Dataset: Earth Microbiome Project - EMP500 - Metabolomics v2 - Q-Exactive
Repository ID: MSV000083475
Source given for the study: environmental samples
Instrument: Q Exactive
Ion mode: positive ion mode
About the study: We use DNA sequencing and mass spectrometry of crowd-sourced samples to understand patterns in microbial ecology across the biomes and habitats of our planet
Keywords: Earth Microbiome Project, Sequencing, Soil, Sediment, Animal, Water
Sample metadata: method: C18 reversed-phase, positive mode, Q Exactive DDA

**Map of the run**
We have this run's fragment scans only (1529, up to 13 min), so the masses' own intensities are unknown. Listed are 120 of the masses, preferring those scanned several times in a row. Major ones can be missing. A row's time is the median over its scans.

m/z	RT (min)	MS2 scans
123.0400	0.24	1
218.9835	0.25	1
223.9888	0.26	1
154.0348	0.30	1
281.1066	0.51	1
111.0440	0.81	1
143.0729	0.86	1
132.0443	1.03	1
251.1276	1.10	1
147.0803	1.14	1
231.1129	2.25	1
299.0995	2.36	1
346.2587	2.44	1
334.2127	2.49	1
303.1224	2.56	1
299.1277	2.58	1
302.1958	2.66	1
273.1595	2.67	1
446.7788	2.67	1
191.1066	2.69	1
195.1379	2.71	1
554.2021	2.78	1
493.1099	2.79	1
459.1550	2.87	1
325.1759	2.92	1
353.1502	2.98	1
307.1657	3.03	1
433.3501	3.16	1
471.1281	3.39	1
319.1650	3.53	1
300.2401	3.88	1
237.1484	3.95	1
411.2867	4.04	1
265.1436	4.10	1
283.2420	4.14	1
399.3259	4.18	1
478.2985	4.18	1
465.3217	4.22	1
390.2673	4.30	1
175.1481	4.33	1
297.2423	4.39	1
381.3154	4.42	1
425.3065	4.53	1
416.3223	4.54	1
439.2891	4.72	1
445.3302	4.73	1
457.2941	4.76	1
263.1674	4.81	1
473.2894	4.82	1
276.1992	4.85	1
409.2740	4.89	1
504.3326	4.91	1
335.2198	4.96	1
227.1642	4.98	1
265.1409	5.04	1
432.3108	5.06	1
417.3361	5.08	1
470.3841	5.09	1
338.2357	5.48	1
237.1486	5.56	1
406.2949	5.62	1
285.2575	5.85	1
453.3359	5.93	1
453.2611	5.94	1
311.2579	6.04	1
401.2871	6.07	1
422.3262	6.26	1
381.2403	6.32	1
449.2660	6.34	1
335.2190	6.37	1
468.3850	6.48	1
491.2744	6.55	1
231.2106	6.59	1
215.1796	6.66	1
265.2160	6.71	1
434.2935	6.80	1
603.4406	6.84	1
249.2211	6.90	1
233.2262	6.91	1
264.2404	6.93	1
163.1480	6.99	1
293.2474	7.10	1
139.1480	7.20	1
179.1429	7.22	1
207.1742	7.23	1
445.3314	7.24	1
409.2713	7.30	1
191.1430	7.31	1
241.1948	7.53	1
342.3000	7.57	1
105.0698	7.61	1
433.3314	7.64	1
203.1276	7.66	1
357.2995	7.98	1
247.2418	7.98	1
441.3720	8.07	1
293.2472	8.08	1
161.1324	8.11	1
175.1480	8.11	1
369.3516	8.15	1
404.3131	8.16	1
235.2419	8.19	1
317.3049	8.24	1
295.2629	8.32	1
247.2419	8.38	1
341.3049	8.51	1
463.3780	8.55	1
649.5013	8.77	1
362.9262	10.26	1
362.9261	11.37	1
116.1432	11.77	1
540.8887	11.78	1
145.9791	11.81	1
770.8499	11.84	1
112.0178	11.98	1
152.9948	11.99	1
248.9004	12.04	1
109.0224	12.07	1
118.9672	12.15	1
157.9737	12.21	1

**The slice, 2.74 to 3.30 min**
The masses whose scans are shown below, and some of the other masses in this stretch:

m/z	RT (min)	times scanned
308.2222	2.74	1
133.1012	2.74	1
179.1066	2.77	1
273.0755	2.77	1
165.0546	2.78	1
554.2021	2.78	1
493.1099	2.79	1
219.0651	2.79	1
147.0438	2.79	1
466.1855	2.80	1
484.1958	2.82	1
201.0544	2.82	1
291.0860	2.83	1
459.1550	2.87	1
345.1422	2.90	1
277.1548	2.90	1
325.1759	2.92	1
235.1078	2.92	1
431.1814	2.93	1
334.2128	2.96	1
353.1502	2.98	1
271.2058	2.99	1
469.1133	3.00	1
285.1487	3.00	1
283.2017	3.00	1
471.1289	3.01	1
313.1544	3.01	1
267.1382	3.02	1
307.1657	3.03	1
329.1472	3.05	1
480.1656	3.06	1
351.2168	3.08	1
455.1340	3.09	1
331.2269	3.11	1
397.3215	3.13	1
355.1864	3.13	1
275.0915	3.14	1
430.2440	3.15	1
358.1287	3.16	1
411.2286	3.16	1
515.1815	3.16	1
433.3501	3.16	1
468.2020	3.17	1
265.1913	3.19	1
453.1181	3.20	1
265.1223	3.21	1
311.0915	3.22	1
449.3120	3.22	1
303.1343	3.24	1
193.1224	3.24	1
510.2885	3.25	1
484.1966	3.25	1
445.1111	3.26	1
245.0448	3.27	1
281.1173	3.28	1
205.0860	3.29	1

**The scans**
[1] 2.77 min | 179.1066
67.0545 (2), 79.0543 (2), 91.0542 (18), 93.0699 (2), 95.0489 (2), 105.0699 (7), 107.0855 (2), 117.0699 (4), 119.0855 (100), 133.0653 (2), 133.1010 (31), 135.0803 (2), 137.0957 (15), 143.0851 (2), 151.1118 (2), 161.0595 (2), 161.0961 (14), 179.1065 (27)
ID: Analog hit: 3-hydroxy-4,6-nonadienoic acid | CCC=CC=CC(O)CC(=O)O | [M+H-H2O]+ | delta +26.0157 | +C2H2. That gives C11H15O2+. Reads as C2H2 more (two carbons and a double bond). The scaffold is a hypothesis.
Peak formulas, by exact mass: 67.0545 C5H7+; 79.0543 C6H7+; 91.0542 C7H7+ (C4H8O2 lost); 93.0699 C7H9+ (C4H6O2 lost); 95.0489 C6H7O+ (C5H8O lost); 105.0699 C8H9+ (C3H6O2 lost); 107.0855 C8H11+ (C3H4O2 lost); 117.0699 C9H9+ (C2H6O2 lost); 119.0855 C9H11+ (C2H4O2 lost); 133.0653 C9H9O+ (C2H6O lost); 133.1010 C10H13+ (CH2O2 lost); 135.0803 C9H11O+ (C2H4O lost); 137.0957 C9H13O+ (C2H2O lost); 143.0851 C11H11+ (2 H2O lost); 161.0961 C11H13O+ (H2O lost); 179.1065 C11H15O2+ precursor

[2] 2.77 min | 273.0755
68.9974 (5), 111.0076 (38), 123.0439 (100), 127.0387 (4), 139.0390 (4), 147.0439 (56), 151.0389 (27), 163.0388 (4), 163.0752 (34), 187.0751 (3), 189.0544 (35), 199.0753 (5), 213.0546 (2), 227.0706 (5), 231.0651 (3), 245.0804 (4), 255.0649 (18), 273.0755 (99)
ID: Composition C15H13O5+; not identified further. (p = 1.00).
Peak formulas, by exact mass: 68.9974 C3HO2+; 111.0076 C5H3O3+; 123.0439 C7H7O2+; 139.0390 C7H7O3+; 147.0439 C9H7O2+; 151.0389 C8H7O3+; 189.0544 C11H9O3+ (C4H4O2 lost); 199.0753 C13H11O2+ (C2H2O3 lost); 227.0706 C14H11O3+ (CH2O2 lost); 245.0804 C14H13O4+ (CO lost); 255.0649 C15H11O4+ (H2O lost); 273.0755 C15H13O5+ precursor

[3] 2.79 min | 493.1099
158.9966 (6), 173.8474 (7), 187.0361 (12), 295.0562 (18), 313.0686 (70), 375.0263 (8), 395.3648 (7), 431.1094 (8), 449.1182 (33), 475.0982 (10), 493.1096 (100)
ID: Ion formula probably C24H22NaO10+. (p = 0.75).
Peak formulas, by exact mass: 187.0361 C9H8NaO3+; 313.0686 C15H14NaO6+; 431.1094 C23H20NaO7+ (CH2O3 lost); 493.1096 C24H22NaO10+ precursor

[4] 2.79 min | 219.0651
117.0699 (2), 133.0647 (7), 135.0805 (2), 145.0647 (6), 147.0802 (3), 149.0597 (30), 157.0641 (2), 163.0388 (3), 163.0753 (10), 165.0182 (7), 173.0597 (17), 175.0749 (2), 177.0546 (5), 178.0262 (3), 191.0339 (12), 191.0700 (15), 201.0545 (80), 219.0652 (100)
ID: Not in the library, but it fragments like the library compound (Cc1oc(=O)c2c(O)cc(O)c(C=O)c2c1C) offset by -15.9949 = -O. That gives C12H10O4 ([M+H]+). Probably one oxygen fewer (a deoxy form); the site is not known. The formula is firmer than the structure.
Peak formulas, by exact mass: 117.0699 C9H9+; 133.0647 C9H9O+ (C3H2O3 lost); 135.0805 C9H11O+ (C3O3 lost); 145.0647 C10H9O+ (C2H2O3 lost); 147.0802 C10H11O+ (C2O3 lost); 149.0597 C9H9O2+ (C3H2O2 lost); 157.0641 C11H9O+ (CH2O3 lost); 163.0388 C9H7O3+ (C3H4O lost); 163.0753 C10H11O2+ (C2O2 lost); 173.0597 C11H9O2+ (CH2O2 lost); 175.0749 C11H11O2+ (CO2 lost); 177.0546 C10H9O3+ (C2H2O lost); 191.0339 C10H7O4+ (C2H4 lost); 191.0700 C11H11O3+ (CO lost); 201.0545 C12H9O3+ (H2O lost); 219.0652 C12H11O4+ precursor

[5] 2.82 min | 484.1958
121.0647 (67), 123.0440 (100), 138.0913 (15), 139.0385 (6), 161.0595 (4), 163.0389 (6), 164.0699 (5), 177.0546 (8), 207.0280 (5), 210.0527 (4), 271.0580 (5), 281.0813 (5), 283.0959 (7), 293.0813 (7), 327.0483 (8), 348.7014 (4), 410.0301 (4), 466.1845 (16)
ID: Ion formula probably C26H30NO8+. (p = 0.53).
Peak formulas, by exact mass: 121.0647 C8H9O+; 123.0440 C7H7O2+; 138.0913 C8H12NO+; 139.0385 C7H7O3+; 161.0595 C10H9O2+; 163.0389 C9H7O3+; 164.0699 C9H10NO2+; 177.0546 C10H9O3+; 207.0280 C10H7O5+; 281.0813 C17H13O4+; 283.0959 C17H15O4+; 293.0813 C18H13O4+; 466.1845 C26H28NO7+ (H2O lost)

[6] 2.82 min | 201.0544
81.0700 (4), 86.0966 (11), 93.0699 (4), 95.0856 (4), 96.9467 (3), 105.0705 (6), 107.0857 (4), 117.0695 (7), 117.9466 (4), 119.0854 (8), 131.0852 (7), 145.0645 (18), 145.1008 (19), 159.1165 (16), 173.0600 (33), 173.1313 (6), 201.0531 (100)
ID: Neutral losses: CO to 173.0600.

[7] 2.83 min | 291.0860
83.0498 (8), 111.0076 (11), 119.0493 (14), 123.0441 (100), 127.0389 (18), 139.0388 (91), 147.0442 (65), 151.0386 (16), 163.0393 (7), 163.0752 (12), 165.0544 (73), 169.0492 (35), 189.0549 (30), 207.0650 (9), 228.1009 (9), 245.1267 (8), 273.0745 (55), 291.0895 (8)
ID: C15H14O6, [M+H]+: epicatechin or an isomer (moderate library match). C1(c2ccc(O)c(O)c2)Oc2cc(O)cc(O)c2CC1O Could also be 3`,4,4`,5,7-Pentahydroxyflavan (Oc1cc(O)c2c(c1)OC(c1ccc(O)c(O)c1)CC2O). Class: Phenylpropanoids and polyketides > Flavonoids.
Peak formulas, by exact mass: 119.0493 C8H7O+; 123.0441 C7H7O2+; 127.0389 C6H7O3+; 139.0388 C7H7O3+; 147.0442 C9H7O2+; 151.0386 C8H7O3+; 163.0393 C9H7O3+; 165.0544 C9H9O3+; 169.0492 C8H9O4+; 189.0549 C11H9O3+; 207.0650 C11H11O4+ (C4H4O2 lost); 291.0895 C15H15O6+ precursor

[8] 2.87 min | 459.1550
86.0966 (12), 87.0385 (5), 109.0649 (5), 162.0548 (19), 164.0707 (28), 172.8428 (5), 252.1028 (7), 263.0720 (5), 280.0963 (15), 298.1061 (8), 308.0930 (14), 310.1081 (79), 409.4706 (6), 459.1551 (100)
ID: Small ions: 109.0649 C7H9O+, 86.0966 C5H12N+.

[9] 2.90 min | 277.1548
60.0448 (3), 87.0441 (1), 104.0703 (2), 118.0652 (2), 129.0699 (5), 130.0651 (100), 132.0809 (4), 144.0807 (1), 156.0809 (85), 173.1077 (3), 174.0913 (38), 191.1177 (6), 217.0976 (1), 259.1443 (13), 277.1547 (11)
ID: Ion formula probably C15H21N2O3+. (p = 0.88). Likely class: Indoles and derivatives.
Peak formulas, by exact mass: 129.0699 C10H9+; 130.0651 C9H8N+; 156.0809 C11H10N+; 174.0913 C11H12NO+; 191.1177 C11H15N2O+ (C4H6O2 lost); 259.1443 C15H19N2O2+ (H2O lost); 277.1547 C15H21N2O3+ precursor

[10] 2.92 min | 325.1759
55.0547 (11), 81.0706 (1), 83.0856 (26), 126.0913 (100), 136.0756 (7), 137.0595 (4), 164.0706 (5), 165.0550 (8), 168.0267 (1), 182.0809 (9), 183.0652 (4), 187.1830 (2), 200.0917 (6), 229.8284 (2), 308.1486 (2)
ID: Ion formula probably C16H25N2O5+. (p = 0.58).
Peak formulas, by exact mass: 55.0547 C4H7+; 83.0856 C6H11+; 126.0913 C7H12NO+; 136.0756 C8H10NO+; 137.0595 C8H9O2+; 164.0706 C9H10NO2+; 165.0550 C9H9O3+; 182.0809 C9H12NO3+; 183.0652 C9H11O4+; 200.0917 C9H14NO4+

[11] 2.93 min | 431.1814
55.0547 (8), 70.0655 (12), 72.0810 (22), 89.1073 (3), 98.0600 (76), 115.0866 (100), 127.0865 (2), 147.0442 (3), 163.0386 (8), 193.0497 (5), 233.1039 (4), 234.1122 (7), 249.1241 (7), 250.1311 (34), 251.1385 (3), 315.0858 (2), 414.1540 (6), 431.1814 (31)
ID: Ion formula probably C22H27N2O7+. (p = 0.59).
Peak formulas, by exact mass: 55.0547 C4H7+; 70.0655 C4H8N+; 72.0810 C4H10N+; 98.0600 C5H8NO+; 115.0866 C5H11N2O+; 163.0386 C9H7O3+; 193.0497 C10H9O4+; 234.1122 C13H16NO3+; 249.1241 C13H17N2O3+; 250.1311 C13H18N2O3+•; 414.1540 C22H24NO7+ (NH3 lost); 431.1814 C22H27N2O7+ precursor

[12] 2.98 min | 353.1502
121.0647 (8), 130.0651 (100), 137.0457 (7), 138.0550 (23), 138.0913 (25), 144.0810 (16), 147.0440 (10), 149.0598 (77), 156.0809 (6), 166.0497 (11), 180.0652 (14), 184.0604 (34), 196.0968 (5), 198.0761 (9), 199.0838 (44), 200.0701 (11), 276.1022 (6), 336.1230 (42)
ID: Likely formula C20H20N2O4 ([M+H]+, ion C20H21N2O4+). (p = 0.87).
Peak formulas, by exact mass: 121.0647 C8H9O+; 130.0651 C9H8N+; 138.0550 C7H8NO2+; 138.0913 C8H12NO+; 144.0810 C10H10N+; 147.0440 C9H7O2+; 149.0598 C9H9O2+; 156.0809 C11H10N+; 166.0497 C8H8NO3+; 180.0652 C9H10NO3+; 184.0604 C8H10NO4+; 196.0968 C10H14NO3+; 198.0761 C9H12NO4+; 199.0838 C9H13NO4+•; 200.0701 C12H10NO2+; 276.1022 C18H14NO2+ (C2H7NO2 lost); 336.1230 C20H18NO4+ (NH3 lost)
Structure candidates for C20H20N2O4 [M+H]+, most likely first: O=C(O)C(Cc1c[nH]c2ccccc12)NCC=Cc1ccc(O)c(O)c1 (in silico) (20%); O=C(O)C(Cc1c[nH]c2ccccc12)NCc1ccc2c(c1)OCCO2 (7%); not listed (73%)

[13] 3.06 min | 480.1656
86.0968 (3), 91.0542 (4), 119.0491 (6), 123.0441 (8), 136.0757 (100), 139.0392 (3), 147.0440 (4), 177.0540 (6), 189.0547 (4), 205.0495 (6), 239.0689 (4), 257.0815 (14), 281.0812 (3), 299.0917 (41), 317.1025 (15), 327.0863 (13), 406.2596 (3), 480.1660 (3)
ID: Likely formula C26H25NO8 ([M+H]+, ion C26H26NO8+). (p = 0.76). Likely class: Carboxylic acids and derivatives.
Peak formulas, by exact mass: 119.0491 C8H7O+; 123.0441 C7H7O2+; 136.0757 C8H10NO+; 177.0540 C10H9O3+; 189.0547 C11H9O3+; 205.0495 C11H9O4+; 257.0815 C15H13O4+; 299.0917 C17H15O5+; 317.1025 C17H17O6+; 327.0863 C18H15O6+; 480.1660 C26H26NO8+ precursor
Structure candidates for C26H25NO8 [M+H]+, most likely first: Cc1cc(Cc2cc(C)c(O)c(C(=O)NC(Cc3ccc(O)cc3)C(=O)O)c2)cc(C(=O)O)c1O (in silico) (11%); not listed (89%)

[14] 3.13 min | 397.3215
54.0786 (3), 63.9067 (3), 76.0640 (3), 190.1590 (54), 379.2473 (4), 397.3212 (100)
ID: Ion formula probably C26H41N2O+. (p = 0.82).
Peak formulas, by exact mass: 190.1590 C13H20N+; 397.3212 C26H41N2O+ precursor

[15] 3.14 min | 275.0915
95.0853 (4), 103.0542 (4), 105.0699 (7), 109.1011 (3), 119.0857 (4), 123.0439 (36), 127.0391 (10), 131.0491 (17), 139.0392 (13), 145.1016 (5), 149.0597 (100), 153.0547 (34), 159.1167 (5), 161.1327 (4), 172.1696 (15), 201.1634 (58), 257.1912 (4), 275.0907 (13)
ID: Likely formula C15H14O5 ([M+H]+, ion C15H15O5+). (p = 0.72).
Peak formulas, by exact mass: 95.0853 C7H11+; 103.0542 C8H7+; 105.0699 C8H9+; 123.0439 C7H7O2+; 127.0391 C6H7O3+; 131.0491 C9H7O+; 139.0392 C7H7O3+; 145.1016 C11H13+; 149.0597 C9H9O2+; 153.0547 C8H9O3+; 159.1167 C12H15+; 275.0907 C15H15O5+ precursor
Structure candidates for C15H14O5 [M+H]+, most likely first: Luteoliflavan, Oc1cc(O)c2c(c1)OC(c1ccc(O)c(O)c1)CC2 (18%); 2-(3,5-dihydroxyphenyl)-3,4-dihydro-2H-chromene-5,7-diol, Oc1cc(O)cc(C2CCc3c(O)cc(O)cc3O2)c1 (3%); Oc1cc(O)c(CC=Cc2ccc(O)c(O)c2)c(O)c1 (in silico) (3%); not listed (76%)

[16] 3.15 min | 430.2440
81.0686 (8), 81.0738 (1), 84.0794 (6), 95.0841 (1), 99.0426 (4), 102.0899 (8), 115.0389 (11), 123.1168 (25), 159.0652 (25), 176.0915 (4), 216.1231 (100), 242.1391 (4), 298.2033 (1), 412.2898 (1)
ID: Likely COC(=O)CCC(=O)OCCN1C(C)(C)CC(OC(=O)CCC(=O)OC)CC1(C)C (C21H35NO8, [M+H]+). (p = 0.78).
Peak formulas, by exact mass: 115.0389 C5H7O3+; 123.1168 C9H15+; 159.0652 C7H11O4+; 176.0915 C7H14NO4+; 216.1231 C10H18NO4+; 242.1391 C12H20NO4+
Structure candidates for C21H35NO8 [M+H]+, most likely first: COC(=O)CCC(=O)OCCN1C(C)(C)CC(OC(=O)CCC(=O)OC)CC1(C)C (78%); not listed (22%)

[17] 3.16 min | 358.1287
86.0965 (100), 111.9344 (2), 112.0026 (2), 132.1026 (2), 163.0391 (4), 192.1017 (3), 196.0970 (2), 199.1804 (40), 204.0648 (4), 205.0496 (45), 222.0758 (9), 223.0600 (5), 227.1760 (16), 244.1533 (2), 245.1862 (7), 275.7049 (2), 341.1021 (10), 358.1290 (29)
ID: Ion formula probably C19H20NO6+. (p = 0.71).
Peak formulas, by exact mass: 86.0965 C5H12N+; 205.0496 C11H9O4+; 222.0758 C11H12NO4+; 223.0600 C11H11O5+; 341.1021 C19H17O6+ (NH3 lost); 358.1290 C19H20NO6+ precursor
Structure candidates for C19H19NO6 [M+H]+, most likely first: O=C1CC(c2ccc(O)c(O)c2)Oc2cc(O)c(C3CCCN3)c(O)c21 (in silico) (15%); not listed (85%)

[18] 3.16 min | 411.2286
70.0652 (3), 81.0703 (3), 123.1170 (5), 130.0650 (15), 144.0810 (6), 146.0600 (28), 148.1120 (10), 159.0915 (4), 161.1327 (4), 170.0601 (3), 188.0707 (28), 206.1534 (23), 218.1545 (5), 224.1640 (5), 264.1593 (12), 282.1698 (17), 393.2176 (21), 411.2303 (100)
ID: Neutral losses: H2O to 393.2176. Formula candidates: C24H31N2O4+ 0.77. Top candidate: [M+H]+ of C24H30N2O4. Assuming C24H31N2O4+: fragment formulas: 393.2176 C24H29N2O3+, 282.1698 C15H24NO4+, 264.1593 C15H22NO3+, 224.1640 C13H22NO2+, 218.1545 C14H20NO+, 206.1534 C13H20NO+, 188.0707 C11H10NO2+, 170.0601 C11H8NO+, 161.1327 C12H17+, 159.0915 C10H11N2+, 148.1120 C10H14N+, 146.0600 C9H8NO+, 144.0810 C10H10N+, 130.0650 C9H8N+, 123.1170 C9H15+, 81.0703 C6H9+, 70.0652 C4H8N+.

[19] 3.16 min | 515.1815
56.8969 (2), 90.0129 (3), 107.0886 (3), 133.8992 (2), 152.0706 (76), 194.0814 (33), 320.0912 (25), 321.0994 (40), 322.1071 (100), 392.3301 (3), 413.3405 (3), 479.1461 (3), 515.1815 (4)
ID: Likely formula C29H27N2O7 ([M]+, ion C29H27N2O7+). (p = 0.71). Likely class: Protoberberine alkaloids and derivatives.
Peak formulas, by exact mass: 152.0706 C8H10NO2+; 194.0814 C10H12NO3+; 320.0912 C19H14NO4+; 321.0994 C19H15NO4+•; 322.1071 C19H16NO4+; 515.1815 C29H27N2O7+ precursor

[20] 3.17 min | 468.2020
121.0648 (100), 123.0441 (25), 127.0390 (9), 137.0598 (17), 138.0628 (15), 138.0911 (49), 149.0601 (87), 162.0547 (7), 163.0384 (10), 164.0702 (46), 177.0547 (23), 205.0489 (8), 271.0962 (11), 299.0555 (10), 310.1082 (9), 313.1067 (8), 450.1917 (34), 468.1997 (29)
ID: Ion formula probably C26H30NO7+. (p = 0.66).
Peak formulas, by exact mass: 121.0648 C8H9O+; 123.0441 C7H7O2+; 127.0390 C6H7O3+; 137.0598 C8H9O2+; 138.0911 C8H12NO+; 149.0601 C9H9O2+; 162.0547 C9H8NO2+; 163.0384 C9H7O3+; 164.0702 C9H10NO2+; 177.0547 C10H9O3+; 205.0489 C11H9O4+; 271.0962 C16H15O4+; 299.0555 C16H11O6+; 310.1082 C18H16NO4+; 313.1067 C18H17O5+; 450.1917 C26H28NO6+ (H2O lost); 468.1997 C26H30NO7+ precursor

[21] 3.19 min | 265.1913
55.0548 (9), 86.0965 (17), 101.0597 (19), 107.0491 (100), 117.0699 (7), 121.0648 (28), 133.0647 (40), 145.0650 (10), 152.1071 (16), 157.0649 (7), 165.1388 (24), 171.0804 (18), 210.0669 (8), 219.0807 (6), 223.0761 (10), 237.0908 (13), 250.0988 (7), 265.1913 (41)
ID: Small ions: 165.1388 C10H17N2+, 152.1071 C9H14NO+, 121.0648 C8H9O+, 117.0699 C9H9+, 107.0491 C7H7O+, 101.0597 C5H9O2+, 86.0965 C5H12N+. Formula candidates: C15H25N2O2+ 0.24.

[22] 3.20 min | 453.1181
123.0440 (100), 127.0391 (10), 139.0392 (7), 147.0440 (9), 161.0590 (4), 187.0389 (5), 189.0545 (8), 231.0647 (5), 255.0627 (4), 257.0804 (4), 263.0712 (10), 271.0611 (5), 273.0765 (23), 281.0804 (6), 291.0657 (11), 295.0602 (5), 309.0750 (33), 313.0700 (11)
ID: Likely formula C24H20O9 ([M+H]+, ion C24H21O9+). (p = 0.93). Likely class: Flavonoids.
Peak formulas, by exact mass: 123.0440 C7H7O2+; 127.0391 C6H7O3+; 139.0392 C7H7O3+; 147.0440 C9H7O2+; 161.0590 C10H9O2+; 187.0389 C11H7O3+; 189.0545 C11H9O3+; 231.0647 C13H11O4+; 257.0804 C15H13O4+; 273.0765 C15H13O5+; 281.0804 C17H13O4+; 291.0657 C18H11O4+; 295.0602 C17H11O5+; 309.0750 C18H13O5+; 313.0700 C17H13O6+

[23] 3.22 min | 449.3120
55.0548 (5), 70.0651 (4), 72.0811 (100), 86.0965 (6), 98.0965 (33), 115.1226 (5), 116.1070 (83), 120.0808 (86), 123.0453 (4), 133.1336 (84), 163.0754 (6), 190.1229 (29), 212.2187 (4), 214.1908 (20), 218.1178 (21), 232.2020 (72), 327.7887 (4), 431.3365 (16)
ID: Likely formula C24H40N4O4 ([M+H]+, ion C24H41N4O4+). (p = 0.98). Likely class: Carboxylic acids and derivatives.
Peak formulas, by exact mass: 55.0548 C4H7+; 72.0811 C4H10N+; 86.0965 C5H12N+; 98.0965 C6H12N+; 115.1226 C6H15N2+; 116.1070 C6H14NO+; 120.0808 C8H10N+; 133.1336 C6H17N2O+; 163.0754 C10H11O2+; 190.1229 C12H16NO+; 214.1908 C11H24N3O+; 218.1178 C13H16NO2+; 232.2020 C11H26N3O2+
Structure candidates for C24H40N4O4 [M+H]+, most likely first: CCCC(=O)NC(Cc1ccccc1)C(=O)NC(C(=O)NC(CO)CCCCN)C(C)C (in silico) (14%); not listed (86%)

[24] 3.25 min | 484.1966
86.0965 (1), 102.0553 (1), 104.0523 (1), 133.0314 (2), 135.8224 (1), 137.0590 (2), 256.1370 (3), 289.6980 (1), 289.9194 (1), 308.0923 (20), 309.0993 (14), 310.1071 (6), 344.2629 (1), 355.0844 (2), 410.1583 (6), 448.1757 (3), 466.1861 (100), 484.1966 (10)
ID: Ion formula probably C26H30NO8+. (p = 0.76).
Peak formulas, by exact mass: 308.0923 C18H14NO4+; 309.0993 C18H15NO4+•; 310.1071 C18H16NO4+; 466.1861 C26H28NO7+ (H2O lost); 484.1966 C26H30NO8+ precursor

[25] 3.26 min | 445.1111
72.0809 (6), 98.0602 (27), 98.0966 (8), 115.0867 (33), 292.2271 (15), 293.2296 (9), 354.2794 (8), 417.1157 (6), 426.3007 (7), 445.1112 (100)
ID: Neutral losses: CO to 417.1157. Small ions: 115.0867 C5H11N2O+, 98.0966 C6H12N+, 98.0602 C5H8NO+, 72.0809 C4H10N+.

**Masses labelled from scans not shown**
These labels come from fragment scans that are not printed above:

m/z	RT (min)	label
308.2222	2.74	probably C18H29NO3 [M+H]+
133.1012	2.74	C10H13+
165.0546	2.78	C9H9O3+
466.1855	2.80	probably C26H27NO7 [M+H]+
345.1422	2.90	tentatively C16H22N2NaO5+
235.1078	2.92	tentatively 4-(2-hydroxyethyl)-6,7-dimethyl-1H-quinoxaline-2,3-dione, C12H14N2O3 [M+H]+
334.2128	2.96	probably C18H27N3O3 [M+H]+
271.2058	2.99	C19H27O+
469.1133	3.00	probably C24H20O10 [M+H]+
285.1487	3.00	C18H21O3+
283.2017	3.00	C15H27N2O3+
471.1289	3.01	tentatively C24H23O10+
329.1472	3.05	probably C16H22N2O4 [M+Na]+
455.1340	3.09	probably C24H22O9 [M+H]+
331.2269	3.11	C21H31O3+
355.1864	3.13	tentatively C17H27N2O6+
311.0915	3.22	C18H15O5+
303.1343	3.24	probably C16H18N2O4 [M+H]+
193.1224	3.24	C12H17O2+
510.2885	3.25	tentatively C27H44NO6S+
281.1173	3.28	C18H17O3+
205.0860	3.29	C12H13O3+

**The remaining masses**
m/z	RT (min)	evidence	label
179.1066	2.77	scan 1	C11H15O2+
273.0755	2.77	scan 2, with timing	probably [M+H-H2O]+ of the molecule that gives 291.0860 (tentatively epicatechin or an isomer)
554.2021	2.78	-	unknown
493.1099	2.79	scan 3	tentatively C24H22NaO10+
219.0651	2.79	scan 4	probably C12H10O4 [M+H]+
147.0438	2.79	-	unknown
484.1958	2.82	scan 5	tentatively C26H30NO8+
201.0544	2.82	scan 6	unknown
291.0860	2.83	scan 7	tentatively epicatechin or an isomer, C15H14O6 [M+H]+
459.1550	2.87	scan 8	unknown
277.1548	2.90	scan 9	tentatively C15H21N2O3+
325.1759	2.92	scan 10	tentatively C16H25N2O5+
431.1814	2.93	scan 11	tentatively C22H27N2O7+
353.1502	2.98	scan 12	probably C20H20N2O4 [M+H]+
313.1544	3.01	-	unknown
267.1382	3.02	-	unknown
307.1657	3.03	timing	probably [M+H]+ of the molecule that gives 329.1472 (C16H22N2O4)
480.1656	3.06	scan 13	probably C26H25NO8 [M+H]+
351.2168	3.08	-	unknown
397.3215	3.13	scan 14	tentatively C26H41N2O+
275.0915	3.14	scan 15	probably C15H14O5 [M+H]+
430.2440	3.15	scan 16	likely COC(=O)CCC(=O)OCCN1C(C)(C)CC(OC(=O)CCC(=O)OC)CC1(C)C, C21H35NO8 [M+H]+, usually a lab contaminant
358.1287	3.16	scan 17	tentatively C19H20NO6+
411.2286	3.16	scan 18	unknown
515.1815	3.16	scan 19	probably C29H27N2O7 [M]+
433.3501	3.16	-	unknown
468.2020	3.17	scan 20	tentatively C26H30NO7+
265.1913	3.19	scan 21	unknown
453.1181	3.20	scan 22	probably C24H20O9 [M+H]+
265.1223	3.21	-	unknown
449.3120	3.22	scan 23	probably C24H40N4O4 [M+H]+
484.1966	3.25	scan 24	tentatively C26H30NO8+
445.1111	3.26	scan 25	unknown
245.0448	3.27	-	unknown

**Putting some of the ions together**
- At 2.83 min, 2 masses probably come from one molecule, tentatively epicatechin or an isomer (C15H14O6): 291.0860 [M+H]+ and 273.0755 [M+H-H2O]+.
- At 3.05 min, 2 masses probably come from one molecule, C16H22N2O4: 329.1472 [M+Na]+ and 307.1657 [M+H]+.